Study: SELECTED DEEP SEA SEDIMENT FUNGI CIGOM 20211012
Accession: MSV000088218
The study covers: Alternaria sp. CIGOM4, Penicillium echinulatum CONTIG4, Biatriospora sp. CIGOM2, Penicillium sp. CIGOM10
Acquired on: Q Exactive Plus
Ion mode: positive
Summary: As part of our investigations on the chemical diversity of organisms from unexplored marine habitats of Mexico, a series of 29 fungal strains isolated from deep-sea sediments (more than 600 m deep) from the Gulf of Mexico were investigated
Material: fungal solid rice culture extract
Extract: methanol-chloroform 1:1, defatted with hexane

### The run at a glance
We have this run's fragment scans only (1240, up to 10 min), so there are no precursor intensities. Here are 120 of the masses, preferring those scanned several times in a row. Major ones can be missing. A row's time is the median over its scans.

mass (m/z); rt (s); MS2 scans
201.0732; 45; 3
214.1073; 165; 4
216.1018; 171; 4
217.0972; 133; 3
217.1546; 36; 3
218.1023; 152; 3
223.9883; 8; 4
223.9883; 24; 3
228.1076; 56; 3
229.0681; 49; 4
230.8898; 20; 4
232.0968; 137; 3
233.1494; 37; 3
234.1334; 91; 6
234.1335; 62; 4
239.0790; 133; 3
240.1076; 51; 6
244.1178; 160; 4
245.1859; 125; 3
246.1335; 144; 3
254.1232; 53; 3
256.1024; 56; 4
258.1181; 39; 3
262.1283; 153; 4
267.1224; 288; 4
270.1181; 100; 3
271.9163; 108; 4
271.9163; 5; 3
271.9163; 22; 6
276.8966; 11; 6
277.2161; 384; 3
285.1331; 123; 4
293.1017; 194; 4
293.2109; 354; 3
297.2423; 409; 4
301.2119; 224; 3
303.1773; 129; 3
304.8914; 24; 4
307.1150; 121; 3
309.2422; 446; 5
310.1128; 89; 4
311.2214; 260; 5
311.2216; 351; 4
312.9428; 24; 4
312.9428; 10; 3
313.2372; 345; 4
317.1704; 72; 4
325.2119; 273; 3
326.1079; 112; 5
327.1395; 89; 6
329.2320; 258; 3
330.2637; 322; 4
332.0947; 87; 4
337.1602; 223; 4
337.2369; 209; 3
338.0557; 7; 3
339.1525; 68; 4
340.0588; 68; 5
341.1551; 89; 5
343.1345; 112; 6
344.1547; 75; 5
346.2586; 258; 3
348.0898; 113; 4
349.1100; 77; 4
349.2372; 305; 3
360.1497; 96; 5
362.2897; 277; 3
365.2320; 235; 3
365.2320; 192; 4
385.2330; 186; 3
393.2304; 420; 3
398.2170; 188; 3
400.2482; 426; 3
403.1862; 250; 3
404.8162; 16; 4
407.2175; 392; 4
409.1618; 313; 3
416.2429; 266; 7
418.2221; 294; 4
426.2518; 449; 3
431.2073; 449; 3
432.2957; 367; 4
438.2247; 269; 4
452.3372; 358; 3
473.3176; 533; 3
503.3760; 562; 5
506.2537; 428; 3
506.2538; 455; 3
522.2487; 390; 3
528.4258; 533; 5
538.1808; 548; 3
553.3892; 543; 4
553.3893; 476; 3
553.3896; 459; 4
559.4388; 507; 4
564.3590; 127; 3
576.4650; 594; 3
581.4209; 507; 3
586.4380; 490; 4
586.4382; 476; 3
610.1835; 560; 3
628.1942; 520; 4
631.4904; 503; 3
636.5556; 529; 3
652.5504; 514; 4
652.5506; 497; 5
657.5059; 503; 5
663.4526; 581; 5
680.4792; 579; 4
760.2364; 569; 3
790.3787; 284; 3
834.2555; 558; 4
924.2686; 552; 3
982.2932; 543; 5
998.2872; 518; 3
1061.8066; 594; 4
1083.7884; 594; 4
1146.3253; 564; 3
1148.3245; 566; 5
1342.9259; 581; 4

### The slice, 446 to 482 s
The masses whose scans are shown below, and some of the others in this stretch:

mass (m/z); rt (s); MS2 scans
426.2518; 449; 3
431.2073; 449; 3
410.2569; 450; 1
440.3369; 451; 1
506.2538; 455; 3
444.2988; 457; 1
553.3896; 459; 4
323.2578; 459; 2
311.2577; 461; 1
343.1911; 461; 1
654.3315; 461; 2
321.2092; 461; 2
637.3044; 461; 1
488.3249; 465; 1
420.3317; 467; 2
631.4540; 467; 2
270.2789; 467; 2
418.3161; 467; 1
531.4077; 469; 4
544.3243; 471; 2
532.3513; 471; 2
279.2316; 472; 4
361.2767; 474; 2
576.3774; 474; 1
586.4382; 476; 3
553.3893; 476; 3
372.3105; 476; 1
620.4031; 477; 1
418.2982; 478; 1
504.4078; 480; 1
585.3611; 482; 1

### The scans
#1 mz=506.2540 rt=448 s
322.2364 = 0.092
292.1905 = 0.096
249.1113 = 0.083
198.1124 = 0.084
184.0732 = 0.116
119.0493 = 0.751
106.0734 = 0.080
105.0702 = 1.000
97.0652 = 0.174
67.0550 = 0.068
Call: Ion C30H36NO6+, likely [M+NH4]+ of C30H32O6; structure open. This scan alone may not settle the call.
Chance of each structure for C30H32O6 [M+NH4]+: Cc1ccc(C2OCC(C3OC(c4ccc(C)cc4)OC4COC(c5ccc(C)cc5)OC43)O2)cc1: 0.14; other: 0.86
Assigned peaks: 67.0550 = C5H7+; 97.0652 = C6H9O+; 105.0702 = C8H9+; 119.0493 = C8H7O+; 198.1124 = C10H16NO3+; 292.1905 = C17H26NO3+

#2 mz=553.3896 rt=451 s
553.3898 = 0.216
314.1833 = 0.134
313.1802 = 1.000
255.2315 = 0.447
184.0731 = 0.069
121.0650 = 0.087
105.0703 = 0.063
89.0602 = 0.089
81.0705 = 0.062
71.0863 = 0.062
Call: Ion formula C30H58NaO5S+; adduct and structure open. Another ion of the same compound would help confirm this.

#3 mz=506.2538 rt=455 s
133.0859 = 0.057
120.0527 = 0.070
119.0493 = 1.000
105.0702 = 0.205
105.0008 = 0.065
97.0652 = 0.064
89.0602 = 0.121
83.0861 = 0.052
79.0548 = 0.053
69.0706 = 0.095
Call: Formula candidates: C30H36NO6+ 0.56. If C30H36NO6+: assigned product ions: 119.0493 C8H7O+, 105.0702 C8H9+, 97.0652 C6H9O+, 83.0861 C6H11+, 79.0548 C6H7+, 69.0706 C5H9+.

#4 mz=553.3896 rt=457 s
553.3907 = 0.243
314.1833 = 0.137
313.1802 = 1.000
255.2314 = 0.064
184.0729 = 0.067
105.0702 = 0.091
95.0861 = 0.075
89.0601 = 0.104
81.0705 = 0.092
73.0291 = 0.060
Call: Ion formula C30H58NaO5S+; adduct and structure open. Another ion of the same compound would help confirm this.

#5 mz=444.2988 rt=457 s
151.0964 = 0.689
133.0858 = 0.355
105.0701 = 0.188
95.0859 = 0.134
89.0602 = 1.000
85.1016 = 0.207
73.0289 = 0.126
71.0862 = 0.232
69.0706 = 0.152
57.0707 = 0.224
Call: Tentatively 2-[2-(2-tetradecoxyethoxy)ethoxy]ethyl hydrogen sulfate, CCCCCCCCCCCCCCOCCOCCOCCOS(=O)(=O)O or a related isomer (C20H42O7S, [M+NH4]+).
Assigned peaks: 57.0707 = C4H9+; 69.0706 = C5H9+; 71.0862 = C5H11+; 73.0289 = C3H5O2+; 85.1016 = C6H13+; 89.0602 = C4H9O2+; 95.0859 = C7H11+; 105.0701 = C8H9+; 133.0858 = C6H13O3+; 151.0964 = C6H15O4+

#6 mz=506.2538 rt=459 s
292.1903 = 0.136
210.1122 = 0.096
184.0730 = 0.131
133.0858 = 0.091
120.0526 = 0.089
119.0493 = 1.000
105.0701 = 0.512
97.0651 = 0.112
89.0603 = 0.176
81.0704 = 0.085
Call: Small ions: 133.0858 C6H13O3+, 105.0701 C8H9+, 97.0651 C6H9O+, 89.0603 C4H9O2+, 81.0704 C6H9+. Commonly read as 89.0603 (polyethylene glycol unit), though other structures fit.

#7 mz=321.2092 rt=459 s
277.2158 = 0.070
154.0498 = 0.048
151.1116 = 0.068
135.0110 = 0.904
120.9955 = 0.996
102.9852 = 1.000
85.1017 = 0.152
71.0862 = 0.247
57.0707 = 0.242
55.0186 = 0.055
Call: Ion C16H33O4S+, likely [M+H]+ of C16H32O4S; structure open.
Chance of each structure for C16H32O4S [M+H]+: CCCCCCCCCCCCS(=O)(=O)CCC(=O)OC (in silico): 0.14; other: 0.86
Assigned peaks: 55.0186 = C3H3O+; 57.0707 = C4H9+; 71.0862 = C5H11+; 85.1017 = C6H13+; 102.9852 = C3H3O2S+; 120.9955 = C3H5O3S+; 135.0110 = C4H7O3S+ (loss of C12H26O); 151.1116 = C10H15O+

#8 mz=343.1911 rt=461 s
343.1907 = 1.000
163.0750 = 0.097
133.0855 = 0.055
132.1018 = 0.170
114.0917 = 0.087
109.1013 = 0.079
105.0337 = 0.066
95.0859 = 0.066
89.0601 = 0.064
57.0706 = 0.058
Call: Comes out with scan 7, and the two masses fit one molecule, C16H32O4S, as [M+H]+ there and [M+Na]+ here. Going by this scan only: Small ions: 132.1018 C6H14NO2+, 114.0917 C6H12NO+, 109.1013 C8H13+, 95.0859 C7H11+, 89.0601 C4H9O2+. Commonly read as 89.0601 (polyethylene glycol unit), though other structures fit.

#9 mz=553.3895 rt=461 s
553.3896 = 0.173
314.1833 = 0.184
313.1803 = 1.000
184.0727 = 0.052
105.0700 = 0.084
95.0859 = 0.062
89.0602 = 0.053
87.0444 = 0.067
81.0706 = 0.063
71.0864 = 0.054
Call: Ion formula C30H58NaO5S+; adduct and structure open. Another ion of the same compound would help confirm this.

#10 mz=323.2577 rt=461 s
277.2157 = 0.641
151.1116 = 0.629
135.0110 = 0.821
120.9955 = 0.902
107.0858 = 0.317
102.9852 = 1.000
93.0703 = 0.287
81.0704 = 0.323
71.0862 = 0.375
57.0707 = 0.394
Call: Ion C20H35O3+, likely [M+H]+ of C20H34O3; structure open.
Assigned peaks: 57.0707 = C4H9+; 71.0862 = C5H11+; 81.0704 = C6H9+; 93.0703 = C7H9+; 107.0858 = C8H11+; 151.1116 = C10H15O+ (loss of C10H20O2)

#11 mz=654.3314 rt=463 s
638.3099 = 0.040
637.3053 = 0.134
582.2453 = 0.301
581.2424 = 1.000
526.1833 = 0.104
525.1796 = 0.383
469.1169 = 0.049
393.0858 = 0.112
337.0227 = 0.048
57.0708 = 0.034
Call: Ion formula probably C33H54NO8P2+. This spectrum alone may not be enough to confirm it.
Chance of each structure for C33H50O8P2 [M+NH4]+: CC(C)(C)c1ccc(OP2(=O)OCC3(CO2)COP(=O)(Oc2ccc(C(C)(C)C)cc2C(C)(C)C)OC3)c(C(C)(C)C)c1: 0.34; other: 0.66
Assigned peaks: 581.2424 = C29H43O8P2+ (loss of C4H11N); 637.3053 = C33H51O8P2+ (loss of NH3)

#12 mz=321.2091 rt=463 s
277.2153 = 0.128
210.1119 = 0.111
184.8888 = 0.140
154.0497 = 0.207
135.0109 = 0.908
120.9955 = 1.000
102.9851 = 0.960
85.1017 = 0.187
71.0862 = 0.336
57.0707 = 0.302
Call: Ion C16H33O4S+, likely [M+H]+ of C16H32O4S; structure open.
Chance of each structure for C16H32O4S [M+H]+: CCCCCCCCCCCCS(=O)(=O)CCC(=O)OC (in silico): 0.14; other: 0.86
Assigned peaks: 57.0707 = C4H9+; 71.0862 = C5H11+; 85.1017 = C6H13+; 102.9851 = C3H3O2S+; 120.9955 = C3H5O3S+; 135.0109 = C4H7O3S+ (loss of C12H26O)

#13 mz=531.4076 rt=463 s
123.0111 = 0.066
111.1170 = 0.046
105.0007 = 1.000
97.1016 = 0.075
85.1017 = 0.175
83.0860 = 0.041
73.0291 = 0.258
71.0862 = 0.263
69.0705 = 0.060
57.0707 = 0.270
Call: Likely CCCCCCCCCCCCOC(=O)CCSCCC(=O)OCCCCCCC(O)CCCCC or a close isomer (C30H58O5S, [M+H]+). Likely class: Carboxylic acids and derivatives.
Assigned peaks: 57.0707 = C4H9+; 69.0705 = C5H9+; 71.0862 = C5H11+; 73.0291 = C3H5O2+; 83.0860 = C6H11+; 85.1017 = C6H13+; 97.1016 = C7H13+; 105.0007 = C3H5O2S+; 111.1170 = C8H15+; 123.0111 = C3H7O3S+

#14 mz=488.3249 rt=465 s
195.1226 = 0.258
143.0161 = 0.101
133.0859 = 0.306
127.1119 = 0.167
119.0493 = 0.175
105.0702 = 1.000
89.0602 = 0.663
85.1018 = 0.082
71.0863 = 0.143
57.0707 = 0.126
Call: Small ions: 133.0859 C6H13O3+, 127.1119 C8H15O+, 105.0702 C8H9+, 89.0602 C4H9O2+, 85.1018 C6H13+. Commonly read as 133.0859 (polyethylene glycol unit), 89.0602 (polyethylene glycol unit), though other structures fit.

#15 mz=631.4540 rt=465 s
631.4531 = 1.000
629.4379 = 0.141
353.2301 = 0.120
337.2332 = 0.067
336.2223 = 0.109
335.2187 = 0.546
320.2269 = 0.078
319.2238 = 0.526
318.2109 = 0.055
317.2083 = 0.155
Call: Ion C36H64NaO7+, likely [M+Na]+ of C36H64O7; structure open.

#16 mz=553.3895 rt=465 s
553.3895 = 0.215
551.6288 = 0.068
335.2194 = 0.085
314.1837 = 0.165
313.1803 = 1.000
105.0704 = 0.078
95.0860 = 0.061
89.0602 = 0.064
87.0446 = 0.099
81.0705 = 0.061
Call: Ion formula C30H58NaO5S+; adduct and structure open. Another ion of the same compound would help confirm this.

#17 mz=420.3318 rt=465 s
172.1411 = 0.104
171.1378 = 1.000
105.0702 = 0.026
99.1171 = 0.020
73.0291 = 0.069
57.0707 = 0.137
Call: [M+NH4]+ of C22H42O6, probably Triethylene glycol bis(2-ethylhexanoate), CCCCC(CC)C(=O)OCCOCCOCCOC(=O)C(CC)CCCC.
Chance of each structure for C22H42O6 [M+NH4]+: Triethylene glycol bis(2-ethylhexanoate), CCCCC(CC)C(=O)OCCOCCOCCOC(=O)C(CC)CCCC: 0.86; other: 0.14
Assigned peaks: 57.0707 = C4H9+ from *CCCC; 73.0291 = C3H5O2+; 171.1378 = C10H19O2+ from *CCOC(=O)C(CC)CCCC

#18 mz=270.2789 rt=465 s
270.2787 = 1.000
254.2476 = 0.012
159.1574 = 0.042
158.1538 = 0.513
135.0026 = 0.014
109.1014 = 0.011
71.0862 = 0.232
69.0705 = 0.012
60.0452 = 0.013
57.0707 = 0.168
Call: Ion C17H36NO+, likely [M+H]+ of C17H35NO; structure open.
Chance of each structure for C17H35NO [M+H]+: N,N-bis(2-ethylhexyl)formamide, CCCCC(CC)CN(C=O)CC(CC)CCCC: 0.28; N,N-dioctylformamide, CCCCCCCCN(C=O)CCCCCCCC: 0.06; N-octylnonanamide, CCCCCCCCNC(=O)CCCCCCCC: 0.04; other: 0.62
Assigned peaks: 57.0707 = C4H9+; 71.0862 = C5H11+ (loss of C12H25NO); 158.1538 = C9H20NO+ (loss of C8H16); 270.2787 = C17H36NO+ (precursor)

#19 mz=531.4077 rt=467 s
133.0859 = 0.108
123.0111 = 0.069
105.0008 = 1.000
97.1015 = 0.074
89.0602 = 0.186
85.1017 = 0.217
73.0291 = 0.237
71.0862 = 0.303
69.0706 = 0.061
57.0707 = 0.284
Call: Likely CCCCCCCCCCCCOC(=O)CCSCCC(=O)OCCCCCCC(O)CCCCC or a close isomer (C30H58O5S, [M+H]+).
Assigned peaks: 57.0707 = C4H9+; 69.0706 = C5H9+; 71.0862 = C5H11+; 73.0291 = C3H5O2+; 85.1017 = C6H13+; 97.1015 = C7H13+; 105.0008 = C3H5O2S+; 123.0111 = C3H7O3S+

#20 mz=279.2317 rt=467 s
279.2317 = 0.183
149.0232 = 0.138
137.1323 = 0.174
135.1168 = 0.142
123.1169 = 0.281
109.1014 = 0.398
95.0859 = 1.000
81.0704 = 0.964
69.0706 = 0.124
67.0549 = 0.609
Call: Ion formula C18H31O2+; adduct and structure open. Likely class: Fatty Acyls.
Assigned peaks: 67.0549 = C5H7+; 69.0706 = C5H9+; 81.0704 = C6H9+ (loss of C12H22O2); 95.0859 = C7H11+ (loss of C11H20O2); 109.1014 = C8H13+ (loss of C10H18O2); 123.1169 = C9H15+ (loss of C9H16O2); 135.1168 = C10H15+ (loss of C8H16O2); 137.1323 = C10H17+ (loss of C8H14O2); 279.2317 = C18H31O2+ (precursor)

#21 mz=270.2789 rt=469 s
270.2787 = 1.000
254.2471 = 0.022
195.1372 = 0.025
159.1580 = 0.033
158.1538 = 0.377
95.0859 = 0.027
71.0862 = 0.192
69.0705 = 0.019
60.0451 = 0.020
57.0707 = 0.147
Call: Ion C17H36NO+, likely [M+H]+ of C17H35NO; structure open.
Chance of each structure for C17H35NO [M+H]+: N,N-bis(2-ethylhexyl)formamide, CCCCC(CC)CN(C=O)CC(CC)CCCC: 0.28; N,N-dioctylformamide, CCCCCCCCN(C=O)CCCCCCCC: 0.06; N-octylnonanamide, CCCCCCCCNC(=O)CCCCCCCC: 0.04; other: 0.62
Assigned peaks: 57.0707 = C4H9+; 60.0451 = C2H6NO+; 69.0705 = C5H9+; 71.0862 = C5H11+ (loss of C12H25NO); 95.0859 = C7H11+; 158.1538 = C9H20NO+ (loss of C8H16); 270.2787 = C17H36NO+ (precursor)

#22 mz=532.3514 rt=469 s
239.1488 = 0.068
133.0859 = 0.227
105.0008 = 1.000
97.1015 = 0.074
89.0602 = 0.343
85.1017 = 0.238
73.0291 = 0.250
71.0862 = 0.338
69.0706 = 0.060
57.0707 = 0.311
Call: Ion formula probably C24H54NO9S+. This spectrum alone may not be enough to confirm it.
Assigned peaks: 57.0707 = C4H9+; 69.0706 = C5H9+; 71.0862 = C5H11+; 73.0291 = C3H5O2+; 85.1017 = C6H13+; 89.0602 = C4H9O2+; 97.1015 = C7H13+; 105.0008 = C3H5O2S+; 133.0859 = C6H13O3+; 239.1488 = C10H23O6+

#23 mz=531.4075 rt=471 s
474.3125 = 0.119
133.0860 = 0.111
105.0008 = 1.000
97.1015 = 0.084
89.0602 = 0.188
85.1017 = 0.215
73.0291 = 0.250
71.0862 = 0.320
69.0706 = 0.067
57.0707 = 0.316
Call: Ion C30H59O5S+, likely [M+H]+ of C30H58O5S; structure open. Likely class: Carboxylic acids and derivatives.
Chance of each structure for C30H58O5S [M+H]+: Didodecyl 3,3'-sulphinylbispropionate, CCCCCCCCCCCCOC(=O)CC[S+]([O-])CCC(=O)OCCCCCCCCCCCC: 0.21; other: 0.79
Assigned peaks: 57.0707 = C4H9+; 69.0706 = C5H9+; 71.0862 = C5H11+; 73.0291 = C3H5O2+; 85.1017 = C6H13+; 97.1015 = C7H13+; 105.0008 = C3H5O2S+

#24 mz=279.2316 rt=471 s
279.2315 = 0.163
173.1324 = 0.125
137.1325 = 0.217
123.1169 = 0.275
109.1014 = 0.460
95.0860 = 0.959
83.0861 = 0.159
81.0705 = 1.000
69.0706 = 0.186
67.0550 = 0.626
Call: Ion formula C18H31O2+; adduct and structure open. Likely class: Fatty Acyls.
Assigned peaks: 67.0550 = C5H7+; 69.0706 = C5H9+; 81.0705 = C6H9+ (loss of C12H22O2); 83.0861 = C6H11+ (loss of C12H20O2); 95.0860 = C7H11+ (loss of C11H20O2); 109.1014 = C8H13+ (loss of C10H18O2); 123.1169 = C9H15+ (loss of C9H16O2); 137.1325 = C10H17+ (loss of C8H14O2); 279.2315 = C18H31O2+ (precursor)

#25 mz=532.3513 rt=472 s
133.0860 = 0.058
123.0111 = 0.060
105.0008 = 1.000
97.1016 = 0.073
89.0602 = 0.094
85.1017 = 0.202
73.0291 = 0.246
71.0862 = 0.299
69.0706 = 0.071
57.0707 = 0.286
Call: Small ions: 133.0860 C6H13O3+, 97.1016 C7H13+, 89.0602 C4H9O2+, 85.1017 C6H13+.

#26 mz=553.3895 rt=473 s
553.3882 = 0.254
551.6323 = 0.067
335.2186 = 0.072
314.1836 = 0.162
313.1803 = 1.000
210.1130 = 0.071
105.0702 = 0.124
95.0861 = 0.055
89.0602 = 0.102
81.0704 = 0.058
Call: Ion formula C30H58NaO5S+; adduct and structure open. Another ion of the same compound would help confirm this.

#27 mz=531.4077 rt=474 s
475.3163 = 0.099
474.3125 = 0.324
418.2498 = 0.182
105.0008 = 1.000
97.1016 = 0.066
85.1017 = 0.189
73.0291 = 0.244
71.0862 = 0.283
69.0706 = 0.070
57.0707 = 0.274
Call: Ion C30H59O5S+, likely [M+H]+ of C30H58O5S; structure open.
Chance of each structure for C30H58O5S [M+H]+: Didodecyl 3,3'-sulphinylbispropionate, CCCCCCCCCCCCOC(=O)CC[S+]([O-])CCC(=O)OCCCCCCCCCCCC: 0.21; other: 0.79
Assigned peaks: 57.0707 = C4H9+; 69.0706 = C5H9+; 71.0862 = C5H11+; 73.0291 = C3H5O2+; 85.1017 = C6H13+; 97.1016 = C7H13+; 105.0008 = C3H5O2S+

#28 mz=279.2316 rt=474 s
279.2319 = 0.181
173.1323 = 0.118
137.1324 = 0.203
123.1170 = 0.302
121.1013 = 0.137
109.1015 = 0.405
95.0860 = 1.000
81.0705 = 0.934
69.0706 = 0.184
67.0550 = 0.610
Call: Ion formula C18H31O2+; adduct and structure open. Likely class: Fatty Acyls.
Assigned peaks: 67.0550 = C5H7+; 69.0706 = C5H9+; 81.0705 = C6H9+ (loss of C12H22O2); 95.0860 = C7H11+ (loss of C11H20O2); 109.1015 = C8H13+ (loss of C10H18O2); 121.1013 = C9H13+ (loss of C9H18O2); 123.1170 = C9H15+ (loss of C9H16O2); 137.1324 = C10H17+ (loss of C8H14O2); 279.2319 = C18H31O2+ (precursor)

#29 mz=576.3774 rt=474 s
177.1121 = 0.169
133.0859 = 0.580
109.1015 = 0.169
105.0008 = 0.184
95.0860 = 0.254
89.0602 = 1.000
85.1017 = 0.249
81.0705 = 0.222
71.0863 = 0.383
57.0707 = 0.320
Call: Tentatively CCCCCCCCCCCCCCOCCOCCOCCOCCOCCOCCOS(=O)(=O)O or a related isomer (C26H54O10S, [M+NH4]+). Likely class: Organic sulfuric acids and derivatives.
Assigned peaks: 57.0707 = C4H9+; 71.0863 = C5H11+; 81.0705 = C6H9+; 85.1017 = C6H13+; 89.0602 = C4H9O2+; 95.0860 = C7H11+; 105.0008 = C3H5O2S+; 109.1015 = C8H13+; 133.0859 = C6H13O3+; 177.1121 = C8H17O4+

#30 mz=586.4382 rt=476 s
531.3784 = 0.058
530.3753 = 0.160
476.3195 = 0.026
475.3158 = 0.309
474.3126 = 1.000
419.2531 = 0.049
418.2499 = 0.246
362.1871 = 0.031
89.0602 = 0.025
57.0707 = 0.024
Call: Ion formula probably C36H61NO3P+.

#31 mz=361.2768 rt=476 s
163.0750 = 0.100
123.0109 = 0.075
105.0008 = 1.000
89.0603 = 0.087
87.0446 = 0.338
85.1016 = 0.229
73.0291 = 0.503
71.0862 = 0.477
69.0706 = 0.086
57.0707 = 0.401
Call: Small ions: 89.0603 C4H9O2+, 87.0446 C4H7O2+, 85.1016 C6H13+.

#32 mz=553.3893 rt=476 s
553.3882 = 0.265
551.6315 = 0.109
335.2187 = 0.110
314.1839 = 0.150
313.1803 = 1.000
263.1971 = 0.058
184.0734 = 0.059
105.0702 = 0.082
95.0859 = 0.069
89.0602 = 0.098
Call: Ion formula C30H58NaO5S+; adduct and structure open. Another ion of the same compound would help confirm this.

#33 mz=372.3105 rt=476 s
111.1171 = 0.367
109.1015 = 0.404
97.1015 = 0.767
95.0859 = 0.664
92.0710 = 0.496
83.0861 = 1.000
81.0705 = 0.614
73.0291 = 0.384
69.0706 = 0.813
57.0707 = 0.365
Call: Ion formula C21H42NO4+; adduct and structure open. Likely class: Fatty Acyls.
Assigned peaks: 57.0707 = C4H9+; 69.0706 = C5H9+; 73.0291 = C3H5O2+; 81.0705 = C6H9+; 83.0861 = C6H11+; 95.0859 = C7H11+; 97.1015 = C7H13+; 109.1015 = C8H13+; 111.1171 = C8H15+

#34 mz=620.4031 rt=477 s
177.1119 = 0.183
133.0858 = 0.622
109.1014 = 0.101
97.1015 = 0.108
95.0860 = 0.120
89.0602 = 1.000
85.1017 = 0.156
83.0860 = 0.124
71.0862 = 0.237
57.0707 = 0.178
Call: Ion formula probably C28H62NO11S+. This spectrum alone may not be enough to confirm it.
Chance of each structure for C28H58O11S [M+NH4]+: CCCCCCCCCCCCCCOCCOCCOCCOCCOCCOCCOCCOS(=O)(=O)O: 0.38; other: 0.62
Assigned peaks: 57.0707 = C4H9+; 71.0862 = C5H11+; 83.0860 = C6H11+; 85.1017 = C6H13+; 89.0602 = C4H9O2+; 95.0860 = C7H11+; 97.1015 = C7H13+; 109.1014 = C8H13+; 133.0858 = C6H13O3+; 177.1119 = C8H17O4+

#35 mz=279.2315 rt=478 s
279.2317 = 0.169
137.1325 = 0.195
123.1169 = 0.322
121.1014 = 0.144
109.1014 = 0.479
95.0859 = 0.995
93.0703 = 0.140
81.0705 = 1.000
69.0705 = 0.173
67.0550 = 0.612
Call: Ion formula C18H31O2+; adduct and structure open. Likely class: Fatty Acyls.
Assigned peaks: 67.0550 = C5H7+; 69.0705 = C5H9+; 81.0705 = C6H9+ (loss of C12H22O2); 93.0703 = C7H9+ (loss of C11H22O2); 95.0859 = C7H11+ (loss of C11H20O2); 109.1014 = C8H13+ (loss of C10H18O2); 121.1014 = C9H13+ (loss of C9H18O2); 123.1169 = C9H15+ (loss of C9H16O2); 137.1325 = C10H17+ (loss of C8H14O2); 279.2317 = C18H31O2+ (precursor)

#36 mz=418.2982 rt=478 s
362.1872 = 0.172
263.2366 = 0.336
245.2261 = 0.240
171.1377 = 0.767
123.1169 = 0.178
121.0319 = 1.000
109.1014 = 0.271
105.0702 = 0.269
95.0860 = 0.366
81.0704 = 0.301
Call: Small ions: 123.1169 C9H15+, 109.1014 C8H13+, 105.0702 C8H9+, 95.0860 C7H11+, 81.0704 C6H9+.

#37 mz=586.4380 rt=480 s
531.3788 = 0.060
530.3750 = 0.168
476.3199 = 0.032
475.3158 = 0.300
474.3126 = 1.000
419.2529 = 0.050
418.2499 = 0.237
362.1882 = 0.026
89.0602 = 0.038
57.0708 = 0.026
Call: Ion formula probably C36H61NO3P+.

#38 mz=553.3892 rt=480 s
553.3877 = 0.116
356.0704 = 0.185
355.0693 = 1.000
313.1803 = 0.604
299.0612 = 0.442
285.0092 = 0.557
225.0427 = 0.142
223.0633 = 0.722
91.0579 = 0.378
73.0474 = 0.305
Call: Ion formula C30H58NaO5S+; adduct and structure open. Another ion of the same compound would help confirm this. Much of the strong signal is not assigned to this ion.

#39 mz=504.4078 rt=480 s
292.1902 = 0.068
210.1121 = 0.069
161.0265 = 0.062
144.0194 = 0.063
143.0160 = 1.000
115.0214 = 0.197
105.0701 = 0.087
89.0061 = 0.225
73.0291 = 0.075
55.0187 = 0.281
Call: Small ions: 105.0701 C8H9+. Formula candidates: C28H58NO4S+ 0.40.

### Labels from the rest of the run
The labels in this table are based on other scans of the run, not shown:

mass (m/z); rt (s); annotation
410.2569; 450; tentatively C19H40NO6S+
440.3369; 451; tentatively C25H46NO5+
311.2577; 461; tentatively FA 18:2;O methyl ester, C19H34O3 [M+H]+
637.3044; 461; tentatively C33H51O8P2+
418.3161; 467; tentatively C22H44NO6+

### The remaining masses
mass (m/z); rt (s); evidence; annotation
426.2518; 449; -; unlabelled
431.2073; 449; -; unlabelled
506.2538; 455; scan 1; probably C30H32O6 [M+NH4]+
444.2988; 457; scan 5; tentatively 2-[2-(2-tetradecoxyethoxy)ethoxy]ethyl hydrogen sulfate or an isomer, C20H42O7S [M+NH4]+, usually a lab contaminant
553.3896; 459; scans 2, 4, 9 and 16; probably C30H58NaO5S+
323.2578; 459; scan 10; probably C20H34O3 [M+H]+
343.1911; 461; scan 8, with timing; probably [M+Na]+ of the molecule that gives 321.2092 (C16H32O4S)
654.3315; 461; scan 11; tentatively C33H54NO8P2+
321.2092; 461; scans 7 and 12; probably C16H32O4S [M+H]+
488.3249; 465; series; likely a PEG-type polymer or detergent, one of a series 44.026 Da apart in neutral mass
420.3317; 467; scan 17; likely Triethylene glycol bis(2-ethylhexanoate), C22H42O6 [M+NH4]+, usually a lab contaminant
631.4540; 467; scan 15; probably C36H64O7 [M+Na]+
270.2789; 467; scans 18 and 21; probably C17H35NO [M+H]+
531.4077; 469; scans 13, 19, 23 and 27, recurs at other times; likely CCCCCCCCCCCCOC(=O)CCSCCC(=O)OCCCCCCC(O)CCCCC or an isomer, C30H58O5S [M+H]+, usually a lab contaminant (perhaps background, or a peak's tail)
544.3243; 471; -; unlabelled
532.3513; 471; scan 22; tentatively C24H54NO9S+, in a PEG-type series, so probably a contaminant
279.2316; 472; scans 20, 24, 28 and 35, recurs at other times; C18H31O2+ (perhaps background, or a peak's tail)
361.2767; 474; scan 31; unlabelled
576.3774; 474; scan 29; tentatively CCCCCCCCCCCCCCOCCOCCOCCOCCOCCOCCOS(=O)(=O)O or an isomer, C26H54O10S [M+NH4]+, usually a lab contaminant
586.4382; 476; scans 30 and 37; tentatively C36H61NO3P+
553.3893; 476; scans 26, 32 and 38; probably C30H58NaO5S+
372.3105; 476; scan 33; C21H42NO4+
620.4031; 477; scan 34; tentatively C28H62NO11S+, in a PEG-type series, so probably a contaminant
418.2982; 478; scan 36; unlabelled
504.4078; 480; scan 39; unlabelled
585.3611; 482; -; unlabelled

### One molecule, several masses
- At 461 s, 2 masses probably come from one molecule, C16H32O4S: 321.2092 [M+H]+ and 343.1911 [M+Na]+.